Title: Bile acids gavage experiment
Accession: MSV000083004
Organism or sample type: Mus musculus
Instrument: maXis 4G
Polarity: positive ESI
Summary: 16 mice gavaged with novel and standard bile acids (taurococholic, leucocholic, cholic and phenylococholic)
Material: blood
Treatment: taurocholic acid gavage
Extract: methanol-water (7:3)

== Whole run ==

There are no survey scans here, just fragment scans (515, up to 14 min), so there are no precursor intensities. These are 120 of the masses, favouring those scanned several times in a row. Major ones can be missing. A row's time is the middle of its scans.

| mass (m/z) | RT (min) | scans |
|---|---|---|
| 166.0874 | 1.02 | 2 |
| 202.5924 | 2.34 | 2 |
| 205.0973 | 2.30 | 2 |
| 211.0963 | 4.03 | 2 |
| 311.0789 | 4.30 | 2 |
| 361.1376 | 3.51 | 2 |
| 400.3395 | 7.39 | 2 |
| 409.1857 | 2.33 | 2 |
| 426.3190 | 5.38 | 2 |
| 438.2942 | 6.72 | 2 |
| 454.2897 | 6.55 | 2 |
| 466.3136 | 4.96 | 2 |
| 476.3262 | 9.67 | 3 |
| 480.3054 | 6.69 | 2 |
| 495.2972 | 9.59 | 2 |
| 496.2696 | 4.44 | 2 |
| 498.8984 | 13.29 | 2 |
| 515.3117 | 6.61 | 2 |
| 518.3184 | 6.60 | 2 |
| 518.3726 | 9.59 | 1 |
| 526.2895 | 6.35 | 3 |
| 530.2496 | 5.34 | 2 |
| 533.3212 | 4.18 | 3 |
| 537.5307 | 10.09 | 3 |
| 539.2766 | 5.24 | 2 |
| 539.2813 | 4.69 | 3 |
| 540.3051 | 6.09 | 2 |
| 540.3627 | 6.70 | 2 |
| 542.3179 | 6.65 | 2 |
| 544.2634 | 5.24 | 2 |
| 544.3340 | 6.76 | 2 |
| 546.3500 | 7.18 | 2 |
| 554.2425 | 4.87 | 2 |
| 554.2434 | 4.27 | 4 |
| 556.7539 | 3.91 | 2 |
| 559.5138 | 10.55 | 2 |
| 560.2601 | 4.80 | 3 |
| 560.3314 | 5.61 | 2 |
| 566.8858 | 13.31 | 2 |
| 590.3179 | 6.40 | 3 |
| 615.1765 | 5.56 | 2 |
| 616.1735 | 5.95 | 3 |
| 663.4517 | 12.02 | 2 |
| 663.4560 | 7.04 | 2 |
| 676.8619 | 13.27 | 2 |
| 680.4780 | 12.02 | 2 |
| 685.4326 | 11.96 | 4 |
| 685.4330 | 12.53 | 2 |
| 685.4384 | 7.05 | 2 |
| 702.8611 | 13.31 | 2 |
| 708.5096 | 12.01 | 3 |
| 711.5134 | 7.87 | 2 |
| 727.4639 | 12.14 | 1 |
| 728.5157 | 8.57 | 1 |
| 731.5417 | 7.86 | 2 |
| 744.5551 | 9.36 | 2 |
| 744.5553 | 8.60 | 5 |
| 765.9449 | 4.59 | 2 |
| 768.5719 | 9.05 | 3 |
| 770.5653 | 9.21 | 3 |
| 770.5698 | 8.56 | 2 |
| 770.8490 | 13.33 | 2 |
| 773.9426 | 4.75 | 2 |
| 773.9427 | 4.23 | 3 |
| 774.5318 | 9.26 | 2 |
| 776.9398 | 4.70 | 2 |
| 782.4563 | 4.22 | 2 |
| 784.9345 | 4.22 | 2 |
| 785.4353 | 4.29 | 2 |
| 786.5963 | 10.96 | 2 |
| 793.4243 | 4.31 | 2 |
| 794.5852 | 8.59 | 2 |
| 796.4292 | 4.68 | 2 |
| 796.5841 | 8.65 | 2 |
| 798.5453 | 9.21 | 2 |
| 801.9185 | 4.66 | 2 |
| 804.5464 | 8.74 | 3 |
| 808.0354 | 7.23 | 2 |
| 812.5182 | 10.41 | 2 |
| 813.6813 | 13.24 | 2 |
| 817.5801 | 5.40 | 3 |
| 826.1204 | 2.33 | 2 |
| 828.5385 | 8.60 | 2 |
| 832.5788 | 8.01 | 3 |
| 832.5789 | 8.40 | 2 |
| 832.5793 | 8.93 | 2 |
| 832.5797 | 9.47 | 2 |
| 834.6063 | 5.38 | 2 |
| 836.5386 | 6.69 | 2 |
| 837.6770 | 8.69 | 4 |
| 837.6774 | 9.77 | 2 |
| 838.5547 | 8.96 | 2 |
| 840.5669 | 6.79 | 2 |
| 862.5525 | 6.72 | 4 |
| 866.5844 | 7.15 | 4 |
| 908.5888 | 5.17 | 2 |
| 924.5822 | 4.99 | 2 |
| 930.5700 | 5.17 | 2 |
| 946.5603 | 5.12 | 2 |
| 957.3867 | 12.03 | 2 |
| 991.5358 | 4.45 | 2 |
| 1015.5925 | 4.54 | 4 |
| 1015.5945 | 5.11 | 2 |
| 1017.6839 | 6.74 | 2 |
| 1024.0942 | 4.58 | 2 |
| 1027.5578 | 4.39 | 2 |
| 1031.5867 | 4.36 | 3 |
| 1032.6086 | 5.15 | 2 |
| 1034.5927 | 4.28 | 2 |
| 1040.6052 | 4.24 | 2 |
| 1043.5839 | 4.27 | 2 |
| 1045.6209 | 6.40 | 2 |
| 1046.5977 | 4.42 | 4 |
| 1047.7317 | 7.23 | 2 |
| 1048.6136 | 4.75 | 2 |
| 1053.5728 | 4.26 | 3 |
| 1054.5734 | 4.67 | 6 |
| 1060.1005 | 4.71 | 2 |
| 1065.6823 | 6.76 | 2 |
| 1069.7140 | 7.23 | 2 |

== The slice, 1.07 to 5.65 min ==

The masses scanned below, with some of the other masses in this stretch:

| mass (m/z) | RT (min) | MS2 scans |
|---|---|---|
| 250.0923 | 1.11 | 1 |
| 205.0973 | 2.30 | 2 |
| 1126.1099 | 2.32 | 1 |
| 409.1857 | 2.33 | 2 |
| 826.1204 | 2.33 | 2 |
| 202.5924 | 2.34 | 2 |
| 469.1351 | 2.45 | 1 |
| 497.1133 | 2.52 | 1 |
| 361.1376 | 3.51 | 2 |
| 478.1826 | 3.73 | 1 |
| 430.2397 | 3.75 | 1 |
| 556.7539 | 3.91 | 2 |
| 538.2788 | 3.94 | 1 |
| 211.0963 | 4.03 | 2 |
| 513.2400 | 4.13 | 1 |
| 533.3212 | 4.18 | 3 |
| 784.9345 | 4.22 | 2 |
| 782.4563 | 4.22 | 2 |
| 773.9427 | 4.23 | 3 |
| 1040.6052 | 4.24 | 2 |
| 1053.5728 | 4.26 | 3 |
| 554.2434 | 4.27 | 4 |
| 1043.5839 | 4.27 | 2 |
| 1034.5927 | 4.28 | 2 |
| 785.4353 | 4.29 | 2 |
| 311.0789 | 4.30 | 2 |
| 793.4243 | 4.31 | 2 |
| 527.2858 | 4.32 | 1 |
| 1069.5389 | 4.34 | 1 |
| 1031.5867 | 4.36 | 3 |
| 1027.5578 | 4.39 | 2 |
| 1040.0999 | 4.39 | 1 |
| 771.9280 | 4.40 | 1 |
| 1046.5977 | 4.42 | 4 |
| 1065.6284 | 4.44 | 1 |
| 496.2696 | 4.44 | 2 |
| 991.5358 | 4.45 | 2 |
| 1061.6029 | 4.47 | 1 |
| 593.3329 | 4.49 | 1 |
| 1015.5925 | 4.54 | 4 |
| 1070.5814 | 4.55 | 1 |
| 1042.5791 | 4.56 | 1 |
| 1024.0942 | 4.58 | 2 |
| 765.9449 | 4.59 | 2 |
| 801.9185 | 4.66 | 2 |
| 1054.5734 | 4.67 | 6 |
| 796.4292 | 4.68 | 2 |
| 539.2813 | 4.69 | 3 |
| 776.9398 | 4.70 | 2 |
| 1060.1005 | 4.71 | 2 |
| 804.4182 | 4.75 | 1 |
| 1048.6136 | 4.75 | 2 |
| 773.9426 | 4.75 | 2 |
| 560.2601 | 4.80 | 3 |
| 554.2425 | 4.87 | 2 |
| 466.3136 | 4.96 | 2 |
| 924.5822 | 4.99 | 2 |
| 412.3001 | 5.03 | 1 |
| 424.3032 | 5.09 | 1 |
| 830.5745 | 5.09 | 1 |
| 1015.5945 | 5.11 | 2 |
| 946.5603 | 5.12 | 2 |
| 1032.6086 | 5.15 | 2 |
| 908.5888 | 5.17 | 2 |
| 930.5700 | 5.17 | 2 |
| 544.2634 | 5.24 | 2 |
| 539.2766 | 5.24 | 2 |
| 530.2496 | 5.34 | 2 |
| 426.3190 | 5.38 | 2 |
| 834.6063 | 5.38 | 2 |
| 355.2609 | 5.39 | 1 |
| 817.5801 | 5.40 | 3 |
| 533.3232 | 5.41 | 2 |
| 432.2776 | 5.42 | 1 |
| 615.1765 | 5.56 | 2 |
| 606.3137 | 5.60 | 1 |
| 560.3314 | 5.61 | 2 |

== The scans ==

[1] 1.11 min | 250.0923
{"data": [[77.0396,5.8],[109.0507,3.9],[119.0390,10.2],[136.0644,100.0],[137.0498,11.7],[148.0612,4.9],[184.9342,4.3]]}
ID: C10H12N5O3+; most likely C10H11N5O3 as [M+H]+. No structure assigned. (p = 0.84).
Peak assignments: 77.0396: C6H5+ loss of C4H7N5O3; 136.0644: C7H8N2O+•
Candidates for C10H11N5O3 [M+H]+, with the chance of each: Nc1ncnc2c1ncn2C1OC(CO)C=C1O: 10%; Nc1ncnc2c1ncn2C1C=C(O)C(CO)O1 (in silico): 6%; Nc1ncnc2c1ncn2C1OC(CO)C2OC21: 3%; none of these: 81%

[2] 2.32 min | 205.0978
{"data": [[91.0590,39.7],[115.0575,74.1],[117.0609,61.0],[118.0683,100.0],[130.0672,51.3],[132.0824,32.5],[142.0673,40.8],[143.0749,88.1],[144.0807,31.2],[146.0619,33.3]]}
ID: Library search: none. No confident formula. Precursor loses C2H5NO2 to 130.0672. Low-mass fragments fit 132.0824 C9H10N+.

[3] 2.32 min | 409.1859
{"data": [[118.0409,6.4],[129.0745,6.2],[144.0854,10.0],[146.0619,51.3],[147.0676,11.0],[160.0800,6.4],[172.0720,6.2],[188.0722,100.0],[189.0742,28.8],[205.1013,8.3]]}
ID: Ion formula C22H25N4O4+; adduct and structure open.

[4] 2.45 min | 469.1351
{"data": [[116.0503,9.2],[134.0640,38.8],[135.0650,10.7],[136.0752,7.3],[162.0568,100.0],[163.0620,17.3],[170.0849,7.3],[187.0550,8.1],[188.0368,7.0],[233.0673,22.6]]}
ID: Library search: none. No confident formula. Low-mass fragments fit 116.0503 C8H6N+.

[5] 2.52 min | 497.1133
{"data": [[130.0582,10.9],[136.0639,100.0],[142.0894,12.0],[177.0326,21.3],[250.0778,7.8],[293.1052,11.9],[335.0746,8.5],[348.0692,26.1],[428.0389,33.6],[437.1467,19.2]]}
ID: Ion formula probably C18H22N6O9P+. A better scan would help confirm this. (p = 0.71).
Candidates for C18H21N6O9P [M+H]+, with the chance of each: 2-Amino-3-hydroxy-4-methylbenzoyl-AMP, Cc1ccc(C(=O)OP(=O)(O)OCC2OC(n3cnc4c(N)ncnc43)C(O)C2O)c(N)c1O: 28%; Cc1ncc(COP(=O)(O)OC2C(CO)OC(n3cnc4c(N)ncnc43)C2O)c(C=O)c1O: 5%; none of these: 67%

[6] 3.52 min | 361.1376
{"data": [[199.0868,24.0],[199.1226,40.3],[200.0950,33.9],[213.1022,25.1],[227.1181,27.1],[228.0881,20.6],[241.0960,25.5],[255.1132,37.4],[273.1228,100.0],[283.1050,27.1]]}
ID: Ion formula probably C18H21N2O6+. (p = 0.69).
Peak assignments: 199.0868: C12H11N2O+ loss of C6H10O5; 199.1226: C13H15N2+ loss of C5H6O6; 200.0950: C12H12N2O+•; 213.1022: C13H13N2O+ loss of C5H8O5; 227.1181: C14H15N2O+ loss of C4H6O5; 228.0881: C10H14NO5+ loss of C8H7NO; 241.0960: C11H15NO5+•; 255.1132: C15H15N2O2+ loss of C3H6O4; 273.1228: C15H17N2O3+ loss of C3H4O3; 283.1050: C13H17NO6+•

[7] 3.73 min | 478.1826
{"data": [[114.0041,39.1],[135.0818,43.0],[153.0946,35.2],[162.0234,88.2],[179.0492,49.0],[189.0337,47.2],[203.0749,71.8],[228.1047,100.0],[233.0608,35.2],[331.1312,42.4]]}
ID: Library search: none. No confident formula. Low-mass fragments fit 135.0818 C9H11O+.

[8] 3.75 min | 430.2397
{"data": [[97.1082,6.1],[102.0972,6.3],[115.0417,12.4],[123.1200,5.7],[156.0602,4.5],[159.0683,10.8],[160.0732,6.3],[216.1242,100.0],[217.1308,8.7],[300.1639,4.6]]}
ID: Ion formula probably C21H36NO8+. A better scan would help confirm this. (p = 0.76).
Peak assignments: 115.0417: C8H5N+•; 159.0683: C10H9NO+•; 216.1242: C10H18NO4+

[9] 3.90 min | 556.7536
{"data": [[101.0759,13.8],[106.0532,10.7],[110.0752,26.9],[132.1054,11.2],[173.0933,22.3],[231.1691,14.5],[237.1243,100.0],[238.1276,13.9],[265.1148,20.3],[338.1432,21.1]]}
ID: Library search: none. No confident formula.

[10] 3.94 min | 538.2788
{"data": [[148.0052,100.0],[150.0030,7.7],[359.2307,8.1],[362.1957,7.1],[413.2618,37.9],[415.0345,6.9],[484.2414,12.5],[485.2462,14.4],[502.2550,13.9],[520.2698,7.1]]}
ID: C26H45NO7S, [M+Na]+: Taurocholic acid or an isomer (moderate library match). CC(CCC(=O)NCCS(=O)(=O)O)C1CCC2C3C(O)CC4CC(O)CCC4(C)C3CC(O)C12C. Belongs to Steroids and steroid derivatives.
Peak assignments: 148.0052: C2H7NNaO3S+; 413.2618: C22H39NO4S+•; 520.2698: C26H43NNaO6S+ loss of H2O

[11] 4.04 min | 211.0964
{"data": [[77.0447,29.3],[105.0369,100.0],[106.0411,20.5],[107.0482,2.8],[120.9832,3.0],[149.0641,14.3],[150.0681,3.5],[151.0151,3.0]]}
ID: Ion formula C11H15O4+; adduct and structure open. A better scan would help confirm this. Much of the strong signal is not assigned to this ion.

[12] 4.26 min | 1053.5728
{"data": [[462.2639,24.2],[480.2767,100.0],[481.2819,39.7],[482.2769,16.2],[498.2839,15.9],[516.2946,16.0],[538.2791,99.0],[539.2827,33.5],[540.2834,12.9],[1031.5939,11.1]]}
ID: Ion formula probably C52H90N2NaO14S2+. (p = 0.65)

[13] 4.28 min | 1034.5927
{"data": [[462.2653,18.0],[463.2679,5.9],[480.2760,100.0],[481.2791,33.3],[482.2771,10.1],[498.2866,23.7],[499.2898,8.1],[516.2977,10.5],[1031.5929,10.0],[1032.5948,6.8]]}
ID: Ion formula probably C46H92N5O16S2+. This ion alone may not settle the call. (p = 0.62)

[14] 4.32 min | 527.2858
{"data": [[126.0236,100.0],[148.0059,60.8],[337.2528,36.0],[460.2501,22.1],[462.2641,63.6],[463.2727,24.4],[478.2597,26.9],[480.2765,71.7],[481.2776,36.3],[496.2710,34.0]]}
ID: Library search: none. No confident formula. Precursor loses CH2O2 + H2O to 463.2727.

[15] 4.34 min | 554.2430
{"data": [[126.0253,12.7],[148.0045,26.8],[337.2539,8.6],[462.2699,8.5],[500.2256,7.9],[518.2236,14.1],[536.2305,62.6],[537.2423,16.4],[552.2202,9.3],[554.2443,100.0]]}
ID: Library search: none. No confident formula.

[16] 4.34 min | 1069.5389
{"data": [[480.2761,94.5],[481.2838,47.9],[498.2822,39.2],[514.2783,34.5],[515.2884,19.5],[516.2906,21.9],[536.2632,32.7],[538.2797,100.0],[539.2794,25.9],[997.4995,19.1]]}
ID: Ion formula probably C52H90KN2O14S2+. This ion alone may not settle the call. (p = 0.73).
Peak assignments: 997.4995: C48H82KN2O13S2+ loss of C4H8O

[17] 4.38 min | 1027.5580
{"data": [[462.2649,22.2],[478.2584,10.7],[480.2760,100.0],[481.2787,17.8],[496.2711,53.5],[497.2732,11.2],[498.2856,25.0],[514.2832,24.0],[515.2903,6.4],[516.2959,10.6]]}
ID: Ion formula probably C52H87N2O14S2+. This ion alone may not settle the call. (p = 0.64).
Peak assignments: 462.2649: C29H36NO4+

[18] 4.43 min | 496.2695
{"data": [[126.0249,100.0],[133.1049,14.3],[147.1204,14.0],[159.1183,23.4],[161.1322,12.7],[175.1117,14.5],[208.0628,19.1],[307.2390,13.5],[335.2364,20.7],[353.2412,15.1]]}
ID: C26H42NO6S+; most likely C26H41NO6S as [M+H]+. No structure assigned. (p = 0.78). Likely class: Steroids and steroid derivatives.
Peak assignments: 133.1049: C7H17S+; 147.1204: C8H19S+; 159.1183: C12H15+; 161.1322: C12H17+; 175.1117: C12H15O+; 335.2364: C24H31O+; 353.2412: C20H35NO2S+•

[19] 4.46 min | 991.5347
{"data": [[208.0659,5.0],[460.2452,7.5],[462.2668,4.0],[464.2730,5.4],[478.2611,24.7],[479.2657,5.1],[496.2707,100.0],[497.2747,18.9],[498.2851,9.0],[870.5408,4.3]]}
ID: Elutes with scan 18, and the two masses fit one molecule, C26H41NO6S, as [M+H]+ there and [2M+H]+ here. The ion is then C52H83N2O12S2+.
Peak assignments: 208.0659: C7H14NO4S+

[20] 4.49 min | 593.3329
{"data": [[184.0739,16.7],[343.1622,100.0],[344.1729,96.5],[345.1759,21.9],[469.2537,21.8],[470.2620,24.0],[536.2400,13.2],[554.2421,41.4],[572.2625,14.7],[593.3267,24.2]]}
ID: C33H45N4O6+; most likely C33H44N4O6 as [M+H]+. No structure assigned. (p = 0.75). Likely class: Tetrapyrroles and derivatives.
Peak assignments: 343.1622: C14H23N4O6+; 344.1729: C19H24N2O4+•; 469.2537: C30H33N2O3+
Candidates for C33H44N4O6 [M+H]+, with the chance of each: Urobilinogen, CCC1=C(C)C(Cc2[nH]c(Cc3[nH]c(CC4NC(=O)C(C)=C4CC)c(C)c3CCC(=O)O)c(CCC(=O)O)c2C)NC1=O: 49%; CCC=C(C)C(Cc1[nH]c(C=C2N=C(CC3NC(=O)C(C)=C3CC)C(C)=C2CCC(=O)O)c(CCC(=O)O)c1C)NC=O: 3%; none of these: 48%

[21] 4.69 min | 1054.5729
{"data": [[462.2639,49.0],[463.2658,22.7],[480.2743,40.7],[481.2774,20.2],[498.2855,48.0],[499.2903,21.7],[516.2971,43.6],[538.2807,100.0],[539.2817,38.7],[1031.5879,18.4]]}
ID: Ion formula C52H90N2NaO14S2+; adduct and structure open. What was isolated is the M+1 isotope of that ion. (p = 0.98)

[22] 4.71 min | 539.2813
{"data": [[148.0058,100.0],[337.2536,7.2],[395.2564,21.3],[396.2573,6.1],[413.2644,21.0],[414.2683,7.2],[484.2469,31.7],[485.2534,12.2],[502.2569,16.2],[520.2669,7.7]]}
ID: Ion formula C26H45NNaO7S+; adduct and structure open. What was isolated is the M+1 isotope of that ion.

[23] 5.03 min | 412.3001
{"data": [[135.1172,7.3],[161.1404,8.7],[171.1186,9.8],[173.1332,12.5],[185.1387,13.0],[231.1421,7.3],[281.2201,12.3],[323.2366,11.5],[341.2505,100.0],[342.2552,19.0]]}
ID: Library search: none. No confident formula. Low-mass fragments fit 173.1332 C13H17+, 171.1186 C13H15+, 161.1404 C6H17N4O+, 135.1172 C10H15+.

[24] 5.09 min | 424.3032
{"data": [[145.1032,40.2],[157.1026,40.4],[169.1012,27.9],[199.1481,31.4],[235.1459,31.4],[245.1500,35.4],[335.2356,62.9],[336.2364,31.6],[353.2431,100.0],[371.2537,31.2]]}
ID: Ion formula C24H42NO5+; adduct and structure open. A better scan would help confirm this. Much of the strong signal is not assigned to this ion.

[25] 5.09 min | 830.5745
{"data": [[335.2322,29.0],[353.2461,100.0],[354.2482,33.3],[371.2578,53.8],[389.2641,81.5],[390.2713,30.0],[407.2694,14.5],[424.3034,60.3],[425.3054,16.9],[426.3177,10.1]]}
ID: Ion formula C48H80NO10+; adduct and structure open. This ion alone may not settle the call.

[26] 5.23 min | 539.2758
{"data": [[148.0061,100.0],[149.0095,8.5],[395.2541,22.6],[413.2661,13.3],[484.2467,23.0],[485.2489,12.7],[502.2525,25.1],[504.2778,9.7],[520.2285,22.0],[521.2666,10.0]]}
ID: Precursor ion composition C25H44N2NaO7S+; no structure assigned.
Peak assignments: 148.0061: C4H6NO3S+; 521.2666: C25H42N2NaO6S+ loss of H2O

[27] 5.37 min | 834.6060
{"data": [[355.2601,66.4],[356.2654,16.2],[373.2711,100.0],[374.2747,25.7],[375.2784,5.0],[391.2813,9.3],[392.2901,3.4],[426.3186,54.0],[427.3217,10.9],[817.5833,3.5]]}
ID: Ion formula C48H84NO10+; adduct and structure open.

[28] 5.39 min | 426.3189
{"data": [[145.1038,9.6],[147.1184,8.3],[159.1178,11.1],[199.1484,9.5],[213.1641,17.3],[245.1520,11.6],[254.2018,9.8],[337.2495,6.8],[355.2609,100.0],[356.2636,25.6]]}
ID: Ion formula C24H44NO5+; adduct and structure open. A better scan would help confirm this.

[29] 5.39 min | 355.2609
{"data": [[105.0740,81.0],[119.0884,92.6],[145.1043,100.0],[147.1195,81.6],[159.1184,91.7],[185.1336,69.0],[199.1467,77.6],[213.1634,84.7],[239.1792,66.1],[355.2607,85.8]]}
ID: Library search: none. No confident formula. Low-mass fragments fit 159.1184 C12H15+.

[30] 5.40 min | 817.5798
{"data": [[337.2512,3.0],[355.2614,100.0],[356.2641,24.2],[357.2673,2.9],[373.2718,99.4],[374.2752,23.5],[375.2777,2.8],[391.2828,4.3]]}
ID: Ion formula C48H81O10+; adduct and structure open. A better scan would help confirm this.

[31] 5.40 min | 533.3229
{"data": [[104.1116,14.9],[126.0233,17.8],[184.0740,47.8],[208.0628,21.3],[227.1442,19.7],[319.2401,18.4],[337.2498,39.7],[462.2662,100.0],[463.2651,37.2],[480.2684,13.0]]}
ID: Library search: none. No confident formula.

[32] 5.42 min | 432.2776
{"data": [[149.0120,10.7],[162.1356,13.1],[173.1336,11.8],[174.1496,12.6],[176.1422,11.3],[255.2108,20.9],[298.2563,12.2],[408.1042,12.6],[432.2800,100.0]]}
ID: Ion formula probably C24H40NaO5+. What was isolated is the M+1 isotope of that ion.

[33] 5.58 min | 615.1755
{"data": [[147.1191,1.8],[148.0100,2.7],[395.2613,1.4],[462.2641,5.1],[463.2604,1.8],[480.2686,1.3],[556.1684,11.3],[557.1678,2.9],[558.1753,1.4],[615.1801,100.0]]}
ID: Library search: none. Tentative formulas, best first: C27H35BrF3N4O4+, score 0.10.

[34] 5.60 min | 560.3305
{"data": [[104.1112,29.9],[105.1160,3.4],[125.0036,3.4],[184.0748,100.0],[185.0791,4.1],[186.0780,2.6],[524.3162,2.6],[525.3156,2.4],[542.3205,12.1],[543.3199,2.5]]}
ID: Ion formula probably C28H51NO8P+. A better scan would help confirm this. (p = 0.82).
Peak assignments: 184.0748: C5H15NO4P+

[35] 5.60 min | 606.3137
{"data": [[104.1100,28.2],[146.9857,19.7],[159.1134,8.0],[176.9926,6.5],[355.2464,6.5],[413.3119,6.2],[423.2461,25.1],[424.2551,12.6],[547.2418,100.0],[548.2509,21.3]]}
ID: Ion formula probably C30H50NNaO8P+. (p = 0.69). Likely class: Glycerophospholipids. A better scan would help confirm this.
Peak assignments: 146.9857: C4H4O4P+; 176.9926: C3H7NaO5P+; 355.2464: C18H36NaO5+; 547.2418: C27H41NaO8P+ loss of C3H9N; 548.2509: C27H42NaO8P+•

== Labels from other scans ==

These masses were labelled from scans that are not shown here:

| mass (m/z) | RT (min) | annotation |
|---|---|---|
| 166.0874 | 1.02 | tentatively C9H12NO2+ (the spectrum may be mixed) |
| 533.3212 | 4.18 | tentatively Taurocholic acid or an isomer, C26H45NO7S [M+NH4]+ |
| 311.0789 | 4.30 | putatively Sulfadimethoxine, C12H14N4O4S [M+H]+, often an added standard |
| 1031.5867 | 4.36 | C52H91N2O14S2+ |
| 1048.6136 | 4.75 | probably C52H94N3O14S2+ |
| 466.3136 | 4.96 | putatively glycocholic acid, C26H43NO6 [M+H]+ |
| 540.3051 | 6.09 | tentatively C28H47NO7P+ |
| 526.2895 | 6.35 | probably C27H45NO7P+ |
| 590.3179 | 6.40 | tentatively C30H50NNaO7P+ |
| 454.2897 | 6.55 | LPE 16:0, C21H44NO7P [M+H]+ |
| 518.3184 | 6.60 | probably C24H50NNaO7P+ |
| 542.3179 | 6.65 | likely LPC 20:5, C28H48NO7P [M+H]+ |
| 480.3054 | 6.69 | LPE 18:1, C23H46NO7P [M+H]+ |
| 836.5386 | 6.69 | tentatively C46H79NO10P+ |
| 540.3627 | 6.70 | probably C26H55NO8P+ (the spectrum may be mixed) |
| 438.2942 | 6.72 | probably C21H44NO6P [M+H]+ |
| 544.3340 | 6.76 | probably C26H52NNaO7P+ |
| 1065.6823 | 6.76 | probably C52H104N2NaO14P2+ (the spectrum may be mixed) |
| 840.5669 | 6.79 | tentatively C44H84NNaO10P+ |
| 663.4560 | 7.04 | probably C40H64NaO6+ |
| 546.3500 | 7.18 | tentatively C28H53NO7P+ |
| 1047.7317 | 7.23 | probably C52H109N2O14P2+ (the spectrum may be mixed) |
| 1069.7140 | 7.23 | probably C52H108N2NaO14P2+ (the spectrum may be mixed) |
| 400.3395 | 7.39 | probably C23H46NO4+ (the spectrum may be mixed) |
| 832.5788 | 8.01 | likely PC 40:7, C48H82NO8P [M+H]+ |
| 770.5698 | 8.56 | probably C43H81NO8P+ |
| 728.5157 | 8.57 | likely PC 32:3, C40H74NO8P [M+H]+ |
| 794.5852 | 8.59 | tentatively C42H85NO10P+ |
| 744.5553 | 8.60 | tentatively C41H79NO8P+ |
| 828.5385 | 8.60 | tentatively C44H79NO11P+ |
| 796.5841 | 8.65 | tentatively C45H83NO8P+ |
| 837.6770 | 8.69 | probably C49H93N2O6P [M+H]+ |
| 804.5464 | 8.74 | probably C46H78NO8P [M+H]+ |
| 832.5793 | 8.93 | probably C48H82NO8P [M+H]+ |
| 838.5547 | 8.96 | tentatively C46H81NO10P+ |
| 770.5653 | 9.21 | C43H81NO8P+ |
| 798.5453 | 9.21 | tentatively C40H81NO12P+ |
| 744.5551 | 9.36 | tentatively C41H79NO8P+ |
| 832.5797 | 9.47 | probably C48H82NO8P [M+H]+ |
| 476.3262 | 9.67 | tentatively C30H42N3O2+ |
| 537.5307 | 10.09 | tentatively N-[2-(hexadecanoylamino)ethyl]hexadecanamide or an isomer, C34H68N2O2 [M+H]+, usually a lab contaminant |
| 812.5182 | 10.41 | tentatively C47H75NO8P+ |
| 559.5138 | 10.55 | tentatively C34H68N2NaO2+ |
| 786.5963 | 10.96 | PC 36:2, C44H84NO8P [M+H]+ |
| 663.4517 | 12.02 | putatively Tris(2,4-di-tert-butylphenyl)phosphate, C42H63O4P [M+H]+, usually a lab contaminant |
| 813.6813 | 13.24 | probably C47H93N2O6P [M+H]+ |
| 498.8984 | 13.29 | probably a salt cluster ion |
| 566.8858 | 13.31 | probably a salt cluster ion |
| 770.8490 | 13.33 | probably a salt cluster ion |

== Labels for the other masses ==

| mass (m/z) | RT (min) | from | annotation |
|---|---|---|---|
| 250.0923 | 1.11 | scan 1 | probably C10H11N5O3 [M+H]+ |
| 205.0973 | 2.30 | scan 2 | no label |
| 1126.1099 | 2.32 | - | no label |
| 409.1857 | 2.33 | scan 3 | probably C22H25N4O4+ |
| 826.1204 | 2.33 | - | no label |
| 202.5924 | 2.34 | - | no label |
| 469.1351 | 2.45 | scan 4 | no label |
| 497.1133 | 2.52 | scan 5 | tentatively C18H22N6O9P+ |
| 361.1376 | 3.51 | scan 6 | tentatively C18H21N2O6+ |
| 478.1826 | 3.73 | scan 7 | no label |
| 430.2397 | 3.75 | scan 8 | tentatively C21H36NO8+ |
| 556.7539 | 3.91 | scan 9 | no label |
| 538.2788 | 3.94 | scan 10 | tentatively Taurocholic acid or an isomer, C26H45NO7S [M+Na]+ |
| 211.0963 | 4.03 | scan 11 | probably C11H15O4+ (the spectrum may be mixed) |
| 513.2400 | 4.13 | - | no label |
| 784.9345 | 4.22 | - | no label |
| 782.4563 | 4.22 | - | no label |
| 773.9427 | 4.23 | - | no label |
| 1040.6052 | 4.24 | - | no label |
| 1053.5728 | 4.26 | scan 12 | tentatively C52H90N2NaO14S2+ |
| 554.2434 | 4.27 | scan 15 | no label |
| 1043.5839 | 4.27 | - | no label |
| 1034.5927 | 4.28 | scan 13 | tentatively C46H92N5O16S2+ |
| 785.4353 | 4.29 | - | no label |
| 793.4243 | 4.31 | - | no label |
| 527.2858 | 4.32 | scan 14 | no label |
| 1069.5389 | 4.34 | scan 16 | tentatively C52H90KN2O14S2+ |
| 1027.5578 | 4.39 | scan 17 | tentatively C52H87N2O14S2+ |
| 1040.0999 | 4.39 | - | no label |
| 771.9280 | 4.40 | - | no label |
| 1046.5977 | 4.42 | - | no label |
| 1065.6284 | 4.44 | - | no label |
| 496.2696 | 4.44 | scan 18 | probably C26H41NO6S [M+H]+ |
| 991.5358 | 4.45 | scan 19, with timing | probably [2M+H]+ of the molecule that gives 496.2696 (C26H41NO6S) |
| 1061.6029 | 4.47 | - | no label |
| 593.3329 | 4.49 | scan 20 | probably C33H44N4O6 [M+H]+ |
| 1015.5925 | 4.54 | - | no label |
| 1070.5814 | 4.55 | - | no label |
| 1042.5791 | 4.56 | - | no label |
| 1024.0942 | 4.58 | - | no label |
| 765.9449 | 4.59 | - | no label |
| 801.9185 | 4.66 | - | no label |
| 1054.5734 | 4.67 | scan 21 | perhaps an isotope peak of C52H90N2NaO14S2+ |
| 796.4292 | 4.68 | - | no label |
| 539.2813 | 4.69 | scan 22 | perhaps an isotope peak of C26H45NNaO7S+ |
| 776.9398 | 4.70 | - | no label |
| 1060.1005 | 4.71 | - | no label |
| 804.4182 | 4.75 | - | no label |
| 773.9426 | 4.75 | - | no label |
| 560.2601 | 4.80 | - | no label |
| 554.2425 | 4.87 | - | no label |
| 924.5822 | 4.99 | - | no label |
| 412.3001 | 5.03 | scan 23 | no label |
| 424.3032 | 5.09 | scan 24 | probably C24H42NO5+ (the spectrum may be mixed) |
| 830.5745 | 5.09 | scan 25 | probably C48H80NO10+ |
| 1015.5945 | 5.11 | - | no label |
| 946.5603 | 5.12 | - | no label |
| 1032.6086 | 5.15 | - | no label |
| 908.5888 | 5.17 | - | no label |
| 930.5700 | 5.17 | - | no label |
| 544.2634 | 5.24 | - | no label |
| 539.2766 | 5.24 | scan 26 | C25H44N2NaO7S+ |
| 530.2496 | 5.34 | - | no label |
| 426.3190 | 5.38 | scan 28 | probably C24H44NO5+ |
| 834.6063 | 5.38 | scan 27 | probably C48H84NO10+ |
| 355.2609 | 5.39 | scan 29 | no label |
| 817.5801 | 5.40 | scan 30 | probably C48H81O10+ |
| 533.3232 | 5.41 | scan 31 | no label |
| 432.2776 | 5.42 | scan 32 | perhaps an isotope peak of C24H40NaO5+ |
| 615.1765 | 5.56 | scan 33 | no label |
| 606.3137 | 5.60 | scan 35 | tentatively C30H50NNaO8P+ |
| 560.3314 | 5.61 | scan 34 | tentatively C28H51NO8P+ |
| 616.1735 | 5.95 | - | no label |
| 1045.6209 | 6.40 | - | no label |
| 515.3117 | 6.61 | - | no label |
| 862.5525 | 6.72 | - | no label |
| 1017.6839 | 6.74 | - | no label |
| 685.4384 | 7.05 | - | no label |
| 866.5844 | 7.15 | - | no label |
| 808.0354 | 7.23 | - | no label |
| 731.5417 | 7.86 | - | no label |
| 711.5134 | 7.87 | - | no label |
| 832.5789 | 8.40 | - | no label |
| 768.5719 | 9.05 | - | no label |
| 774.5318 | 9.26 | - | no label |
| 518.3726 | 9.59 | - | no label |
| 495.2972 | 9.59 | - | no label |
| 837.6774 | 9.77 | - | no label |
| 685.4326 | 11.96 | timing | probably [M+Na]+ of the molecule that gives 663.4517 (putatively Tris(2,4-di-tert-butylphenyl)phosphate), usually a lab contaminant |
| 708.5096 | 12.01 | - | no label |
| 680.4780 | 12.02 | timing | probably [M+NH4]+ of the molecule that gives 663.4517 (putatively Tris(2,4-di-tert-butylphenyl)phosphate), usually a lab contaminant |
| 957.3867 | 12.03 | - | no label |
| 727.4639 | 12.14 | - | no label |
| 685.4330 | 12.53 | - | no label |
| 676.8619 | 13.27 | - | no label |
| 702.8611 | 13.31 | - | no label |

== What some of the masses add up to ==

- At 4.44 min, 2 masses probably come from one molecule, C26H41NO6S: 496.2696 [M+H]+ and 991.5358 [2M+H]+.
- At 12.02 min, 3 masses probably come from one molecule, putatively Tris(2,4-di-tert-butylphenyl)phosphate (C42H63O4P), usually a lab contaminant: 663.4517 [M+H]+, 685.4326 [M+Na]+ and 680.4780 [M+NH4]+.